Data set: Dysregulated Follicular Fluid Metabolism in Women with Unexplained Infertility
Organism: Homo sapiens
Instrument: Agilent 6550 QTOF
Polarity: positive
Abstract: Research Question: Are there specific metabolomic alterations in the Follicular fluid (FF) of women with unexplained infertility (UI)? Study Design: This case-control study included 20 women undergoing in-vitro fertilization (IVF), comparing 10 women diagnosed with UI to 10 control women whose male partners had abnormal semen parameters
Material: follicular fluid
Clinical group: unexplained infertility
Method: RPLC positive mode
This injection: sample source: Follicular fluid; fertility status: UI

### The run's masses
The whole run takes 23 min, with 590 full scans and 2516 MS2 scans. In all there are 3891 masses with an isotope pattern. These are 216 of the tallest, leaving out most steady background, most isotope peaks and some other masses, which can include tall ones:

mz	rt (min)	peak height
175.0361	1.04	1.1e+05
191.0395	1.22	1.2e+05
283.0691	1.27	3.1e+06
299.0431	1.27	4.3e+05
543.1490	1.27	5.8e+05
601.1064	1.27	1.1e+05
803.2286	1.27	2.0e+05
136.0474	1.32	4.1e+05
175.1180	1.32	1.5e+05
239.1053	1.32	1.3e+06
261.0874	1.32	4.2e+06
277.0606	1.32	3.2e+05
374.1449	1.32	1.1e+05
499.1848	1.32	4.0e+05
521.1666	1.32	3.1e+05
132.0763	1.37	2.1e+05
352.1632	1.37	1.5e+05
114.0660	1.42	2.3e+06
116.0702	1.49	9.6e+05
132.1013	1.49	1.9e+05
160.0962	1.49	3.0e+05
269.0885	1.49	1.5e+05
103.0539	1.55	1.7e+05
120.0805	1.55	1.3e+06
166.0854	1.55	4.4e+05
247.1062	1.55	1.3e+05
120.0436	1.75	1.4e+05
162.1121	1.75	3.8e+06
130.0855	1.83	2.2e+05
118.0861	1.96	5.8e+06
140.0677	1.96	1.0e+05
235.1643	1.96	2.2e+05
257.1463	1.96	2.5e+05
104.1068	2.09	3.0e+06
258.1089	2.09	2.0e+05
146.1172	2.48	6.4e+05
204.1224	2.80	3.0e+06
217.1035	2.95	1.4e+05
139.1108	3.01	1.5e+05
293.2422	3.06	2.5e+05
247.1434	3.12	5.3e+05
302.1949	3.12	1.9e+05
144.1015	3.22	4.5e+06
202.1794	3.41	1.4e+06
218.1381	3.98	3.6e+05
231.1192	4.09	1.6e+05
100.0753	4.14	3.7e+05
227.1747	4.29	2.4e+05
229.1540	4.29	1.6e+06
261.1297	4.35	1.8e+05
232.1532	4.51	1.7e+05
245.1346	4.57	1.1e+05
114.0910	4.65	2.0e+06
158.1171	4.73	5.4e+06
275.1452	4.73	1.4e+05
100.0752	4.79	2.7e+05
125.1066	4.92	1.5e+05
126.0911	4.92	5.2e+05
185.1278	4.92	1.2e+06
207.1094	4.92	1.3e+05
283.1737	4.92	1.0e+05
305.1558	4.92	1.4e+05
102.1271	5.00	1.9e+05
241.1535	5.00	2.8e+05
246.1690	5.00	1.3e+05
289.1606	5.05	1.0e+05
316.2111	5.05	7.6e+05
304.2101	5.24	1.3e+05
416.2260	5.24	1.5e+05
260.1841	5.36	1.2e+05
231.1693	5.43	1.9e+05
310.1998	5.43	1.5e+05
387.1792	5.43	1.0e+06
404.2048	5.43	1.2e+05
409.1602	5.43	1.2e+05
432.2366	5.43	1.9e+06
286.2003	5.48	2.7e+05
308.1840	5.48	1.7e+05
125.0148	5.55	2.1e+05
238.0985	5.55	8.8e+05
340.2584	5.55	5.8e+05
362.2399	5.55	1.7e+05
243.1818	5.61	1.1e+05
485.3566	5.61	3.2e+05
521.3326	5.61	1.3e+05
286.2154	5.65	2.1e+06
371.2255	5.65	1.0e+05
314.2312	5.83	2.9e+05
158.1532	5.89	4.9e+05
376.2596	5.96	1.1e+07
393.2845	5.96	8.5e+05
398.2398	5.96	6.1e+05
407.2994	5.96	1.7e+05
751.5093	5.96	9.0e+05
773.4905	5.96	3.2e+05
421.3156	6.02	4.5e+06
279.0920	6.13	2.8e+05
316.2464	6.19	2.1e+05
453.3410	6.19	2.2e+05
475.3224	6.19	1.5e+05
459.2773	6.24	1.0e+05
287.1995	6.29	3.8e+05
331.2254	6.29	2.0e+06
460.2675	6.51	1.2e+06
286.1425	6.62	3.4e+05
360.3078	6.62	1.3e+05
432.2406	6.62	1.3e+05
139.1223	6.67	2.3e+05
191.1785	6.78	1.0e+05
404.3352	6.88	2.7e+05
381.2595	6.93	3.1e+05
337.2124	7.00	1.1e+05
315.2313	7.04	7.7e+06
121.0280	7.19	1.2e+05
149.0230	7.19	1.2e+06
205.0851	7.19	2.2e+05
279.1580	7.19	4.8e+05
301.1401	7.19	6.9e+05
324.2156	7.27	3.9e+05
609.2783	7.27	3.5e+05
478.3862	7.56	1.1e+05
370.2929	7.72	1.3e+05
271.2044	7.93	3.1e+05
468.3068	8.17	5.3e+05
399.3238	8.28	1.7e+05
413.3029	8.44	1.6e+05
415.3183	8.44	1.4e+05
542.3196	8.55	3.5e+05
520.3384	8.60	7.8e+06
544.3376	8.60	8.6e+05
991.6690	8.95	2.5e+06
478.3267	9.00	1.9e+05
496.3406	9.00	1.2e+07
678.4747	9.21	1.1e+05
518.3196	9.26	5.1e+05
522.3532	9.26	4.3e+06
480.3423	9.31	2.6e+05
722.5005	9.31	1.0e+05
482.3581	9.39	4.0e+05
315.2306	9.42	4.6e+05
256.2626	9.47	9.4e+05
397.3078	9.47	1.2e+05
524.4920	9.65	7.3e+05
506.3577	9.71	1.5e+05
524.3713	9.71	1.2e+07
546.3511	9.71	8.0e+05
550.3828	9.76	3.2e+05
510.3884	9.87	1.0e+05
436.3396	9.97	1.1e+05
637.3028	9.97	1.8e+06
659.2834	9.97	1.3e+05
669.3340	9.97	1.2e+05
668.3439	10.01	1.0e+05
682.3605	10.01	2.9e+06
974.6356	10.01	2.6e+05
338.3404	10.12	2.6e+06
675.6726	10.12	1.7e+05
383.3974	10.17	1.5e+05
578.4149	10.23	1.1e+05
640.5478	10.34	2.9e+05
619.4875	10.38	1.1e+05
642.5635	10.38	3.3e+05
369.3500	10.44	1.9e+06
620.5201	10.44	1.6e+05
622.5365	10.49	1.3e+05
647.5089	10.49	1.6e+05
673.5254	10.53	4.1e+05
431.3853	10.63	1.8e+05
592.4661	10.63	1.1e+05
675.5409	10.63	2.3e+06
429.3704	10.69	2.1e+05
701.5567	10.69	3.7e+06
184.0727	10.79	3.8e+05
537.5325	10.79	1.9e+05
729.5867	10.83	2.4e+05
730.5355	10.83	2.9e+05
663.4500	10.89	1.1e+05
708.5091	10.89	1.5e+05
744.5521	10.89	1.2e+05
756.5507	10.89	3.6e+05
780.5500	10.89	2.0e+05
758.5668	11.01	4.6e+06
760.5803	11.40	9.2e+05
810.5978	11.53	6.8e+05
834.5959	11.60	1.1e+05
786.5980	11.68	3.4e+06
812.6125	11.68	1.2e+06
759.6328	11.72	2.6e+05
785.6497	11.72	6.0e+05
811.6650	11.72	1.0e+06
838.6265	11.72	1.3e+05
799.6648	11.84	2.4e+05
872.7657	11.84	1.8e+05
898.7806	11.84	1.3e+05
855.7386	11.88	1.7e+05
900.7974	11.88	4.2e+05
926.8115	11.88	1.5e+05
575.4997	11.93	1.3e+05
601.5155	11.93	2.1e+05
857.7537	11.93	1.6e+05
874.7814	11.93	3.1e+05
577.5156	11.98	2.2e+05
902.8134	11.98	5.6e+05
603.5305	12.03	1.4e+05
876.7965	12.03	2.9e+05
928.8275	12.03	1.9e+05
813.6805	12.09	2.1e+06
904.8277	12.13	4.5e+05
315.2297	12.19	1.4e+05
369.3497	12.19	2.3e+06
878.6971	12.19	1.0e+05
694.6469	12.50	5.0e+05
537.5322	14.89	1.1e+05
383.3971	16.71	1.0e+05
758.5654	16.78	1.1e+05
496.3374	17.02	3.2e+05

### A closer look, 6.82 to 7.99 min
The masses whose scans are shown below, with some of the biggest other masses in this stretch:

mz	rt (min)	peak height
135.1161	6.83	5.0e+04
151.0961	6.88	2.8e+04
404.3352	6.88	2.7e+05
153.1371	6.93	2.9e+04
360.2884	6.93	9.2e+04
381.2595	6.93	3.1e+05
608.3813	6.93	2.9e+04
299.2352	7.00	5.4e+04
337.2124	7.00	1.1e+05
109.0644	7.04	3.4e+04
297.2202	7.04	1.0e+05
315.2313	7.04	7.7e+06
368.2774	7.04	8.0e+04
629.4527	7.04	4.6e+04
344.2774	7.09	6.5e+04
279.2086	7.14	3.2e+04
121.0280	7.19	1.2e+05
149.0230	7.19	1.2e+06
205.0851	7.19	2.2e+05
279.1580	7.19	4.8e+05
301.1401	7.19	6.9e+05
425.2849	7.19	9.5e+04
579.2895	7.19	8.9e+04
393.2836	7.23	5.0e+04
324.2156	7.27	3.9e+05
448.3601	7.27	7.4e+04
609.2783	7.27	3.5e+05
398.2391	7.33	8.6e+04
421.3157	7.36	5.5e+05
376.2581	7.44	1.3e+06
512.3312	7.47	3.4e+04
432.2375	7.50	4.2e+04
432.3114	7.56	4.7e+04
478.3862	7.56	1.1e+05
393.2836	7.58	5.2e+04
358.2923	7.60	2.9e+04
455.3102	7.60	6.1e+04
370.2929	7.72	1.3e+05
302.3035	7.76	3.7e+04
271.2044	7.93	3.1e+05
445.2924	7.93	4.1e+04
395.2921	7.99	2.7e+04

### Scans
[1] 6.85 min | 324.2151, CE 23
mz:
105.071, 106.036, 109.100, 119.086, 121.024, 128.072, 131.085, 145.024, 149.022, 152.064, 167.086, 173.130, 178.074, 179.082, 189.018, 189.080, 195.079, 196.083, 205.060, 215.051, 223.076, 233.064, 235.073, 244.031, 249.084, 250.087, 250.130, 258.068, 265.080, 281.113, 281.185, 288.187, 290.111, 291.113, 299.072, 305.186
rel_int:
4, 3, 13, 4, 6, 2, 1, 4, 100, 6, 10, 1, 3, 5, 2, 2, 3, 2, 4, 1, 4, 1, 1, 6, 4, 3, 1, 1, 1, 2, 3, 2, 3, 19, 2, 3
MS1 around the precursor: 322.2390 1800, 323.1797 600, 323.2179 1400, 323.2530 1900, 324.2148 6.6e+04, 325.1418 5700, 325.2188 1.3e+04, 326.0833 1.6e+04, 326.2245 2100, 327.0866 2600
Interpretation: Tentatively Dipentyl phthalate, CCCCCOC(=O)c1ccccc1C(=O)OCCCCC or a related isomer (C18H26O4, [M+NH4]+). (p = 0.56). Likely class: Benzene and substituted derivatives.
Annotated peaks: 109.100 C8H13+; 119.086 C9H11+; 149.022 C8H5O3+
Possible structures for C18H26O4 [M+NH4]+ (probability): 0.35 Dipentyl phthalate, CCCCCOC(=O)c1ccccc1C(=O)OCCCCC; 0.65 not listed

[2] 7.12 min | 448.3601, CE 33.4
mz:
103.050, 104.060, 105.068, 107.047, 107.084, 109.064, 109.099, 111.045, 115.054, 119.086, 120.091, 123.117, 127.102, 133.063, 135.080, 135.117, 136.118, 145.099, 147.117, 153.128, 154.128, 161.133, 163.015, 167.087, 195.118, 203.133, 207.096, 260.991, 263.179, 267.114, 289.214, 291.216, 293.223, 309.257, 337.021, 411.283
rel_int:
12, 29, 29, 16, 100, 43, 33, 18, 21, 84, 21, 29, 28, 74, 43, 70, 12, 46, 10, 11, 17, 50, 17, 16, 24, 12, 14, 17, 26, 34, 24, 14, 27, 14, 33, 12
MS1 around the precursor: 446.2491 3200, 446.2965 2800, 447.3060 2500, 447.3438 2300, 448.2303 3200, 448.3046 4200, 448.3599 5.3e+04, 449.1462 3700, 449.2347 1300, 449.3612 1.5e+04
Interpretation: Small ions: 135.080 C9H11O+, 115.054 C9H7+, 103.050 C3H7N2O2+.

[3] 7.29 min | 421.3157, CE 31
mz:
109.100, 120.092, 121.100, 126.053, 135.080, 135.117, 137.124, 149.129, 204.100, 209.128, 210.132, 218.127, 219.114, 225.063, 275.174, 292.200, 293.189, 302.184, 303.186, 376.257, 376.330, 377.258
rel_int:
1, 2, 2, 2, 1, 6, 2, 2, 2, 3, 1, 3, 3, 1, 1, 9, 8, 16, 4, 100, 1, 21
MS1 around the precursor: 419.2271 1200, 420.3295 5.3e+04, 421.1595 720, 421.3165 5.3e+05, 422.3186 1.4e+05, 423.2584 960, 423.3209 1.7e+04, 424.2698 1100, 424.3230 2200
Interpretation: Mass differences fit C2H7N to 376.257. Small ions: 135.117 C10H15+. Tentative formulas, best first: C23H41N4O3+, score 0.16.

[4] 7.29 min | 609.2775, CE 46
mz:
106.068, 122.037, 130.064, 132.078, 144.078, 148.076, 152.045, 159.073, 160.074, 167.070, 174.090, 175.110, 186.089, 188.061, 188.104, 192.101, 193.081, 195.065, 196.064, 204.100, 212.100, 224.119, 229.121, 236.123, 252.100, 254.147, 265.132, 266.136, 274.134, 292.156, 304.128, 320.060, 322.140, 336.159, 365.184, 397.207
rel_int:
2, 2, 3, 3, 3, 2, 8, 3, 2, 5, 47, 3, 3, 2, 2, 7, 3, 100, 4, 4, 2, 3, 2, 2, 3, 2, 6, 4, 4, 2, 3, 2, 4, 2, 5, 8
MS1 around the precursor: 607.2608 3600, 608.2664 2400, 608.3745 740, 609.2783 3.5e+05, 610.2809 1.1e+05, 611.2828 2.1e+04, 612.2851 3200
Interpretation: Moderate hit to Reserpine, COC(=O)C1C2CC3c4[nH]c5cc(OC)ccc5c4CCN3CC2CC(OC(=O)c2cc(OC)c(OC)c(OC)c2)C1OC; C33H40N2O9 as [M+H]+. The formula is firmer than the structure.
Annotated peaks: 160.074 C10H10NO+; 174.090 C11H12NO+; 192.101 C11H14NO2+; 195.065 C10H11O4+; 204.100 C12H14NO2+; 265.132 C17H17N2O+; 365.184 C22H25N2O3+

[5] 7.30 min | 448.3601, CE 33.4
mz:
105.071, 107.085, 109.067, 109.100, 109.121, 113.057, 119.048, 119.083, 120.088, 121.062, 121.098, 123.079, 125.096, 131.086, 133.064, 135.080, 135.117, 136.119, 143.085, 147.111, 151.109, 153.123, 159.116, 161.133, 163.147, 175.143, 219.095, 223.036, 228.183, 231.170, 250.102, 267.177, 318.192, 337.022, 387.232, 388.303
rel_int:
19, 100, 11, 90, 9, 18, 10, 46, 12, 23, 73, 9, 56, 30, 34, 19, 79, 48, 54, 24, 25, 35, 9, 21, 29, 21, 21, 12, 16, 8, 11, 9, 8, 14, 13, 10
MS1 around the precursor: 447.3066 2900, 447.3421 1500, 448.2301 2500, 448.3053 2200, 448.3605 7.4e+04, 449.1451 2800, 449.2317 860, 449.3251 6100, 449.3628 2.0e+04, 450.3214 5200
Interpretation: Small ions: 163.147 C12H19+, 159.116 C12H15+, 147.111 C6H15N2O2+, 143.085 C11H11+, 135.080 C9H11O+, 125.096 C8H13O+, 109.100 C8H13+, 107.085 C8H11+.

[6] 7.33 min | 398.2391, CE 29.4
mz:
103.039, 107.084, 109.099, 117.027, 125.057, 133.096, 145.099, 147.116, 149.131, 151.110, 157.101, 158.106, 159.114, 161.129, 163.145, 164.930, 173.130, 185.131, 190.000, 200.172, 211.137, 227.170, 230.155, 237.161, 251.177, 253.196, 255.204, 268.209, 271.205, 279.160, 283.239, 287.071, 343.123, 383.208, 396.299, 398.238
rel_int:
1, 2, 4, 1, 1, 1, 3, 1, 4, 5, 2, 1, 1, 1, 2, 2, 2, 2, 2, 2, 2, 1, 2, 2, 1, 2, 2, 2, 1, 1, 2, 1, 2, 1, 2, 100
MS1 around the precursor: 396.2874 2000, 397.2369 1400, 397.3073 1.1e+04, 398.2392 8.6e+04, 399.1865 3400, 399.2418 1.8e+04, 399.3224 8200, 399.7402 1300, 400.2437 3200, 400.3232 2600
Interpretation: [M+Na]+ of C21H33N3O3; best candidate, uncertain: CC(C)(C)C(=O)Nc1cc(NC(=O)C(C)(C)C)cc(NC(=O)C(C)(C)C)c1. This ion alone may not settle the call. (p = 0.61).
Annotated peaks: 103.039 C4H7O3+; 107.084 C8H11+; 125.057 C5H10NaO2+; 133.096 C5H13N2O2+; 145.099 C11H13+; 147.116 C11H15+; 149.131 C11H17+; 151.110 C8H13N3+•; 157.101 C12H13+; 185.131 C14H17+; 251.177 C19H23+; 255.204 C12H28N2NaO2+; 271.205 C19H27O+; 279.160 C19H21NO+•; 398.238 precursor

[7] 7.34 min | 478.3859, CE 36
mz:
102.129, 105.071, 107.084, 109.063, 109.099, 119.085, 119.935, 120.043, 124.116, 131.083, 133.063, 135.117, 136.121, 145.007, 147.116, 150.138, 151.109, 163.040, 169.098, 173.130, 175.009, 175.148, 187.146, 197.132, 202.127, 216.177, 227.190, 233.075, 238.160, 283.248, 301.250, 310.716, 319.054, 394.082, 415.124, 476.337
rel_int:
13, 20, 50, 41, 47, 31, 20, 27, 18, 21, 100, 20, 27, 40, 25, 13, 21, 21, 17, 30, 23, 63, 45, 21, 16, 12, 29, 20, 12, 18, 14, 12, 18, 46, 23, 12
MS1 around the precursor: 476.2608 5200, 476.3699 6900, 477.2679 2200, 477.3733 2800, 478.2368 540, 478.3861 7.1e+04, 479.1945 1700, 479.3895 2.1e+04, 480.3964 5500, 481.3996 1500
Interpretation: Best ion formula, uncertain: C29H52NO4+. A better scan would help confirm this. Much of the strong signal is not assigned to this ion.

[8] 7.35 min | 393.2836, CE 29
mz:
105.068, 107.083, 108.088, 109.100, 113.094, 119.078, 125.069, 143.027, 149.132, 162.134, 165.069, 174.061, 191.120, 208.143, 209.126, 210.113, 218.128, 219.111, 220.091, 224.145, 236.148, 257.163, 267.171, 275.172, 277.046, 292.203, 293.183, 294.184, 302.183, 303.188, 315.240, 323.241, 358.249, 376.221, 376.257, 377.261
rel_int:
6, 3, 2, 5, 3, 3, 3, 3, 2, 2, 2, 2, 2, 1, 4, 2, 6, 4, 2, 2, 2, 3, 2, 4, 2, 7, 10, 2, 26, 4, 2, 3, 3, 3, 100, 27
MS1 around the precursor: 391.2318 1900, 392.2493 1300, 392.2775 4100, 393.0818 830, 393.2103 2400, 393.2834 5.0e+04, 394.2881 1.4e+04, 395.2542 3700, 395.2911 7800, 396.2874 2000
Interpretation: Likely formula C21H33N3O3 ([M+NH4]+, ion C21H37N4O3+). (p = 0.87). Likely class: Benzene and substituted derivatives.
Annotated peaks: 105.068 C8H9+; 109.100 C8H13+; 218.128 C12H16N3O+; 293.183 C16H25N2O3+; 376.257 C21H34N3O3+ (loss of NH3)
Possible structures for C21H33N3O3 [M+NH4]+ (probability): 0.53 CC(C)(C)C(=O)Nc1cc(NC(=O)C(C)(C)C)cc(NC(=O)C(C)(C)C)c1; 0.05 N-[3,5-bis(2-methylbutanoylamino)phenyl]-2-methylbutanamide, CCC(C)C(=O)Nc1cc(NC(=O)C(C)CC)cc(NC(=O)C(C)CC)c1; 0.42 not listed

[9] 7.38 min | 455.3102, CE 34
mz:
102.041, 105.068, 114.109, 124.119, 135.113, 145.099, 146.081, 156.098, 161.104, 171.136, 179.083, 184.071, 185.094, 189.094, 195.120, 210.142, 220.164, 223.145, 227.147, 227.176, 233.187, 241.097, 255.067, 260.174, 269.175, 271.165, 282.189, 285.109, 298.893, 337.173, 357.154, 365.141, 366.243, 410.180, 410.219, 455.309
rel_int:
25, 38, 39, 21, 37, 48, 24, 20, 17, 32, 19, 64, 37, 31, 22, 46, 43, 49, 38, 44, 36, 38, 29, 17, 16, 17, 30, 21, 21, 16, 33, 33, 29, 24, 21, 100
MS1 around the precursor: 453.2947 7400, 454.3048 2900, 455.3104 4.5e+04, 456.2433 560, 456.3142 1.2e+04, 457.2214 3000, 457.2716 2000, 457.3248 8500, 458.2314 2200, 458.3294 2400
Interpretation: Small ions: 146.081 C6H12NO3+, 135.113 C5H15N2O2+.

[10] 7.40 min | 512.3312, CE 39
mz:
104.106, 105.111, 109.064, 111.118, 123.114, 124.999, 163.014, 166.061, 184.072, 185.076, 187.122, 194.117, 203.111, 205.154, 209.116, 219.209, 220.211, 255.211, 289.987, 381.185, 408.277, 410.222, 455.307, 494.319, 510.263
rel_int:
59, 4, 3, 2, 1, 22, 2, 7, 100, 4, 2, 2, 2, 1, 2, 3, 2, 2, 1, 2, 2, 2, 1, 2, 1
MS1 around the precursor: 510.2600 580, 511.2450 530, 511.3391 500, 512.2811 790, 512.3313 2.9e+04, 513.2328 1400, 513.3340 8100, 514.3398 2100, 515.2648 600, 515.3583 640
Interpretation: A weak lead: LPC 16:0;O, C24H50NO8P, [M+H]+. (p = 0.95).
Annotated peaks: 104.106 C5H14NO+; 124.999 C2H6O4P+; 166.061 C5H13NO3P+; 184.072 C5H15NO4P+

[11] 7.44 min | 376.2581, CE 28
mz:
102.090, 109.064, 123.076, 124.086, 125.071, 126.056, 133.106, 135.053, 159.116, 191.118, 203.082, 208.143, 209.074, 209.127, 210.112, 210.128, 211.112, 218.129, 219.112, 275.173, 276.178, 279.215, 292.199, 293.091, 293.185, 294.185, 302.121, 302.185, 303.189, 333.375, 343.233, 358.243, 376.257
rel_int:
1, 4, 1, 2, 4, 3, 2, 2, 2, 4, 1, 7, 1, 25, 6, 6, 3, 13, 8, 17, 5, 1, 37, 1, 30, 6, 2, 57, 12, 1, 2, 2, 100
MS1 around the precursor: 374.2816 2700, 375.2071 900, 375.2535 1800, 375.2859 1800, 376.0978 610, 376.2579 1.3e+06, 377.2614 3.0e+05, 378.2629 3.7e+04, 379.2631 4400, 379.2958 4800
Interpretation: [M+H]+ of C21H33N3O3; best candidate, uncertain: CC(C)(C)C(=O)Nc1cc(NC(=O)C(C)(C)C)cc(NC(=O)C(C)(C)C)c1. (p = 0.52).
Annotated peaks: 109.064 C7H9O+; 125.071 C6H9N2O+; 208.143 C11H18N3O+; 209.127 C11H17N2O2+; 210.112 C11H16NO3+; 218.129 C14H18O2+•; 219.112 C12H15N2O2+; 275.173 C16H23N2O2+; 293.185 C16H25N2O3+ (loss of C5H9N); 302.185 C17H24N3O2+ (loss of C4H10O); 376.257 precursor
Possible structures for C21H33N3O3 [M+H]+ (probability): 0.52 CC(C)(C)C(=O)Nc1cc(NC(=O)C(C)(C)C)cc(NC(=O)C(C)(C)C)c1; 0.48 not listed

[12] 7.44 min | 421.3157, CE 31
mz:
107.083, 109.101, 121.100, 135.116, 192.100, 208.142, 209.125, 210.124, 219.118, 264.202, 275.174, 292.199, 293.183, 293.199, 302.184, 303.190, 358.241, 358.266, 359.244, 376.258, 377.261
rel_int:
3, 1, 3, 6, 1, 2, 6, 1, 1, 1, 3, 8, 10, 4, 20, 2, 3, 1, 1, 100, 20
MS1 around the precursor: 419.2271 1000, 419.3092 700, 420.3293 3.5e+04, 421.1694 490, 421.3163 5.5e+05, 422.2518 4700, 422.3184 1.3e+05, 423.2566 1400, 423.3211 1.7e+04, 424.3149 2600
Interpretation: Mass differences fit C2H7N to 376.258. Small ions: 135.116 C10H15+. Tentative formulas, best first: C23H41N4O3+, score 0.11.

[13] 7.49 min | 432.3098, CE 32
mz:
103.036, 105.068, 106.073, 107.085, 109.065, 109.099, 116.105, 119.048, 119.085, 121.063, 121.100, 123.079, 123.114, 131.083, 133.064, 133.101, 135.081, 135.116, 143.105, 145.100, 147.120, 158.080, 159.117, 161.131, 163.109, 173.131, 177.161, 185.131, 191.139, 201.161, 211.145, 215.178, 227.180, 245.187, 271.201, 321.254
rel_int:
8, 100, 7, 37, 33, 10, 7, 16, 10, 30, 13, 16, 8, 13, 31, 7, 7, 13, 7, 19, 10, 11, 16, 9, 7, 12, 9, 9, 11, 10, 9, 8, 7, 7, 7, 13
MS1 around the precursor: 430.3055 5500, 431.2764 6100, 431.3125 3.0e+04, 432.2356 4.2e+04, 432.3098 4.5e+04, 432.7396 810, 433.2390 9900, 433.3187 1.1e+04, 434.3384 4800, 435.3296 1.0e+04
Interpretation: Best ion formula, uncertain: C26H42NO4+. (p = 0.83).
Annotated peaks: 105.068 C8H9+; 107.085 C8H11+; 109.065 C7H9O+; 119.048 C8H7O+; 119.085 C9H11+; 121.100 C9H13+; 123.079 C8H11O+; 133.064 C9H9O+; 133.101 C10H13+; 135.081 C9H11O+; 135.116 C10H15+; 143.105 C8H15O2+; 145.100 C11H13+; 158.080 C7H12NO3+; 159.117 C12H15+; 161.131 C12H17+; 173.131 C13H17+; 185.131 C14H17+; 215.178 C16H23+

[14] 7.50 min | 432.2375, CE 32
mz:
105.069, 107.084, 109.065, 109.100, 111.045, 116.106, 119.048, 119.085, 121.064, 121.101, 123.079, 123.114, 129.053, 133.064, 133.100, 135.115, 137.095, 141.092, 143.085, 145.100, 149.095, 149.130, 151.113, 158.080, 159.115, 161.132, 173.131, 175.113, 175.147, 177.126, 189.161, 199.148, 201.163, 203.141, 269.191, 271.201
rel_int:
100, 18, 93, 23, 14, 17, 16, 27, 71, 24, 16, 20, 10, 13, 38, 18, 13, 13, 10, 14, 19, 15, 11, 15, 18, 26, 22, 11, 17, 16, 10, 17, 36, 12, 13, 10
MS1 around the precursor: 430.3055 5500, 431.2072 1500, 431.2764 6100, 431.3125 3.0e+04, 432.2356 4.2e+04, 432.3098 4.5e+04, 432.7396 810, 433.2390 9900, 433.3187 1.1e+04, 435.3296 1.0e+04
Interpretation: Ion formula C24H34NO6+; adduct and structure open. A better scan would help confirm this. (p = 0.94) The spectrum may be mixed.
Annotated peaks: 105.069 C8H9+; 107.084 C8H11+; 109.065 C7H9O+; 109.100 C8H13+; 116.106 C6H14NO+; 119.048 C8H7O+; 119.085 C9H11+; 121.064 C8H9O+; 121.101 C9H13+; 123.079 C8H11O+; 129.053 C6H9O3+; 133.064 C9H9O+; 133.100 C10H13+; 135.115 C10H15+; 137.095 C9H13O+; 143.085 C11H11+; 145.100 C11H13+; 149.095 C10H13O+; 158.080 C7H12NO3+; 159.115 C12H15+; 161.132 C12H17+; 173.131 C13H17+; 175.147 C13H19+; 177.126 C12H17O+; 201.163 C15H21+

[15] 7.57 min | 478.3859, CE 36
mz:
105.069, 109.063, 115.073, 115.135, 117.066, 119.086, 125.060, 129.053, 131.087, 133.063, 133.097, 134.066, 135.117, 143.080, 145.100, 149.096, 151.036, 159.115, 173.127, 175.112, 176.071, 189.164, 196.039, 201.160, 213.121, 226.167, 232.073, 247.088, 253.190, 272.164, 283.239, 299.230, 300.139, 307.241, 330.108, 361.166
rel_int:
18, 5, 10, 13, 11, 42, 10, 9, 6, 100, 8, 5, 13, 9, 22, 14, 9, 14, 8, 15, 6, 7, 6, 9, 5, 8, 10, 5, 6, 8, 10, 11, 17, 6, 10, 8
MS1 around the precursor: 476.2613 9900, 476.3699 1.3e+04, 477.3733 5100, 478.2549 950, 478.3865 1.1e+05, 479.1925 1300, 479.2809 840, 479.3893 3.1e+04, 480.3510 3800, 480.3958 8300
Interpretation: Best ion formula, uncertain: C29H52NO4+. A better scan would help confirm this. (p = 0.85).
Annotated peaks: 105.069 C8H9+; 119.086 C9H11+; 129.053 C6H9O3+; 133.063 C9H9O+; 135.117 C10H15+; 145.100 C11H13+; 149.096 C10H13O+; 159.115 C12H15+; 176.071 C10H10NO2+; 189.164 C14H21+
Possible structures for C29H48O4 [M+NH4]+ (probability): 0.07 Lexacalcitol, C=C1C(=CC=C2CCCC3(C)C2CCC3C(C)OCCCC(O)(CC)CC)CC(O)CC1O; 0.05 COCC(C)CCC1(OC)OC2CC3C4CC=C5CC(O)CCC5(C)C4CCC3(C)C2C1C; 0.88 not listed

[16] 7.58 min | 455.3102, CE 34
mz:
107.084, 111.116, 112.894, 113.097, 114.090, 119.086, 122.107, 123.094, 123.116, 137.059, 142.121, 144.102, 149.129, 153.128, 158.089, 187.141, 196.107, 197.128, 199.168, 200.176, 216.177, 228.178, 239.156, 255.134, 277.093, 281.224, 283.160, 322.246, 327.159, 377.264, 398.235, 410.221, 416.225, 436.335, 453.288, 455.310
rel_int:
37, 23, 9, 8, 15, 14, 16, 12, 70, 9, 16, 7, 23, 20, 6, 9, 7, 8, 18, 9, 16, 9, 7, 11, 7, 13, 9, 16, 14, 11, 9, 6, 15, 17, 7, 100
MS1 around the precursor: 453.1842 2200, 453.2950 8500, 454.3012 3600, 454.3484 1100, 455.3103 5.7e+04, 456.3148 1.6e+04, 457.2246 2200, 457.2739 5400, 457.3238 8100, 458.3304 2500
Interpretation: Mass differences fit C6H6 to 377.264. Small ions: 123.116 C9H15+, 111.116 C8H15+.

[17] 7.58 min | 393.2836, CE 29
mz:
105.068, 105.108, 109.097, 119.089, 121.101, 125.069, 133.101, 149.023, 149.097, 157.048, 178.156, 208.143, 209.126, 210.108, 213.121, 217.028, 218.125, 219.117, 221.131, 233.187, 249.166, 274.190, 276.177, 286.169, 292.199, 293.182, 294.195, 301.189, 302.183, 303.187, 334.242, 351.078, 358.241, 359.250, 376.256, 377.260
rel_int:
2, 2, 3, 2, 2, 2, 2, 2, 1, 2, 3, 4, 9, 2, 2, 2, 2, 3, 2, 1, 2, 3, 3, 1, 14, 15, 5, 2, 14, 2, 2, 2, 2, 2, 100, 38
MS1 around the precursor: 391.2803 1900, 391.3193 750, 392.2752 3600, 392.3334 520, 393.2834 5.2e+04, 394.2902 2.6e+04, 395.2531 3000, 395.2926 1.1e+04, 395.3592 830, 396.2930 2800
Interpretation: Likely formula C21H33N3O3 ([M+NH4]+, ion C21H37N4O3+). (p = 0.87).
Annotated peaks: 209.126 C11H17N2O2+; 292.199 C16H26N3O2+; 294.195 C19H24N3+; 376.256 C21H34N3O3+ (loss of NH3)
Possible structures for C21H33N3O3 [M+NH4]+ (probability): 0.53 CC(C)(C)C(=O)Nc1cc(NC(=O)C(C)(C)C)cc(NC(=O)C(C)(C)C)c1; 0.05 N-[3,5-bis(2-methylbutanoylamino)phenyl]-2-methylbutanamide, CCC(C)C(=O)Nc1cc(NC(=O)C(C)CC)cc(NC(=O)C(C)CC)c1; 0.42 not listed

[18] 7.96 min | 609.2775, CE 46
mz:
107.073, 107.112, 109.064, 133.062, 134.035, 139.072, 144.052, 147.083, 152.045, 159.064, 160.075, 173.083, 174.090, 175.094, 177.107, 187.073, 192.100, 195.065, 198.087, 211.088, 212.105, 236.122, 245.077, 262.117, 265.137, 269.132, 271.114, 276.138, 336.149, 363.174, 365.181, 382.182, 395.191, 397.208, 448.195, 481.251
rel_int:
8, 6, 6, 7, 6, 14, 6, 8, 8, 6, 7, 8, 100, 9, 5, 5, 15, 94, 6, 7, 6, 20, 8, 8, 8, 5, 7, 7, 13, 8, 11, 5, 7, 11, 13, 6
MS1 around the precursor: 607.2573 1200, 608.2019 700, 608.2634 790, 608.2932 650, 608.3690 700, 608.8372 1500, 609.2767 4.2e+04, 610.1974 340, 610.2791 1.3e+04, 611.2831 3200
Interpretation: Tentative: Reserpine (C33H40N2O9, [M+H]+), COC(=O)C1C2CC3c4[nH]c5cc(OC)ccc5c4CCN3CC2CC(OC(=O)c2cc(OC)c(OC)c(OC)c2)C1OC, or a close isomer.
Annotated peaks: 159.064 C7H11O4+; 160.075 C10H10NO+; 174.090 C11H12NO+; 192.100 C11H14NO2+; 195.065 C10H11O4+; 212.105 C14H14NO+; 365.181 C19H27NO6+•; 397.208 C23H29N2O4+

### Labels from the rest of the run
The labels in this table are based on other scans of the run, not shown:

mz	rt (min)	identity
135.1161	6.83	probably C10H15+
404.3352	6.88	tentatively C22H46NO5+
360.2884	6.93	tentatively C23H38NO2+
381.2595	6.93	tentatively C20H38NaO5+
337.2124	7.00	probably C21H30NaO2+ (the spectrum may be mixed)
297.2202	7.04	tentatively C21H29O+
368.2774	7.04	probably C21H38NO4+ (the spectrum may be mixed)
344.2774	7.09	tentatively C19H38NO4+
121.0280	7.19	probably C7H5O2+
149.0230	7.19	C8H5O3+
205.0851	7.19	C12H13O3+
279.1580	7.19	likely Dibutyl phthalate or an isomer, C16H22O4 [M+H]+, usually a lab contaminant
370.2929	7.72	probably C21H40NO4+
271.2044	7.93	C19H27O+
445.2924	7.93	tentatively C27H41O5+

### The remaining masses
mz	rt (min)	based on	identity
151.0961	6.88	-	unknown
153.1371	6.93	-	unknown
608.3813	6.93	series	probably a PEG-type polymer or detergent, in a series 44.026 Da apart in neutral mass
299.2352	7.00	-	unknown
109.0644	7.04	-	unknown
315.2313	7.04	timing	probably [M+H]+ of the molecule that gives 337.2124 (C21H30O2)
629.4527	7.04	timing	probably [2M+H]+ of the molecule that gives 337.2124 (C21H30O2)
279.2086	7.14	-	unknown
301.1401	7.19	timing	probably [M+Na]+ of the molecule that gives 279.1580 (likely Dibutyl phthalate or an isomer), usually a lab contaminant
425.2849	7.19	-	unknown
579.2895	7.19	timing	probably [2M+Na]+ of the molecule that gives 279.1580 (likely Dibutyl phthalate or an isomer), usually a lab contaminant
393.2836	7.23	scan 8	probably C21H33N3O3 [M+NH4]+
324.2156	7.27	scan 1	tentatively Dipentyl phthalate or an isomer, C18H26O4 [M+NH4]+, usually a lab contaminant
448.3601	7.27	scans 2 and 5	unknown
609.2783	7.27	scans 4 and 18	tentatively Reserpine or an isomer, C33H40N2O9 [M+H]+, often an added standard
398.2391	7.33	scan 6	tentatively CC(C)(C)C(=O)Nc1cc(NC(=O)C(C)(C)C)cc(NC(=O)C(C)(C)C)c1, C21H33N3O3 [M+Na]+, usually a lab contaminant
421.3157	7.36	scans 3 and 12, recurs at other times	unknown (perhaps background, or a peak's tail)
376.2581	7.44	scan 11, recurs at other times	tentatively CC(C)(C)C(=O)Nc1cc(NC(=O)C(C)(C)C)cc(NC(=O)C(C)(C)C)c1, C21H33N3O3 [M+H]+, usually a lab contaminant (perhaps background, or a peak's tail)
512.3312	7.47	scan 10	tentatively LPC 16:0;O, C24H50NO8P [M+H]+
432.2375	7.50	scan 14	probably C24H34NO6+ (the spectrum may be mixed)
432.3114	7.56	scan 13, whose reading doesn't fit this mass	unknown
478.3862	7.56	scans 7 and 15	tentatively C29H52NO4+ (the spectrum may be mixed)
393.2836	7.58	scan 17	probably C21H33N3O3 [M+NH4]+
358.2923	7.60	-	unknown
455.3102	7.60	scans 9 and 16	unknown
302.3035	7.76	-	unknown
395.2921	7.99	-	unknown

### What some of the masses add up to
- At 7.00 min, 3 masses probably come from one molecule, C21H30O2: 337.2124 [M+Na]+, 315.2313 [M+H]+ and 629.4527 [2M+H]+.
- At 7.19 min, 3 masses probably come from one molecule, likely Dibutyl phthalate or an isomer (C16H22O4), usually a lab contaminant: 279.1580 [M+H]+, 301.1401 [M+Na]+ and 579.2895 [2M+Na]+.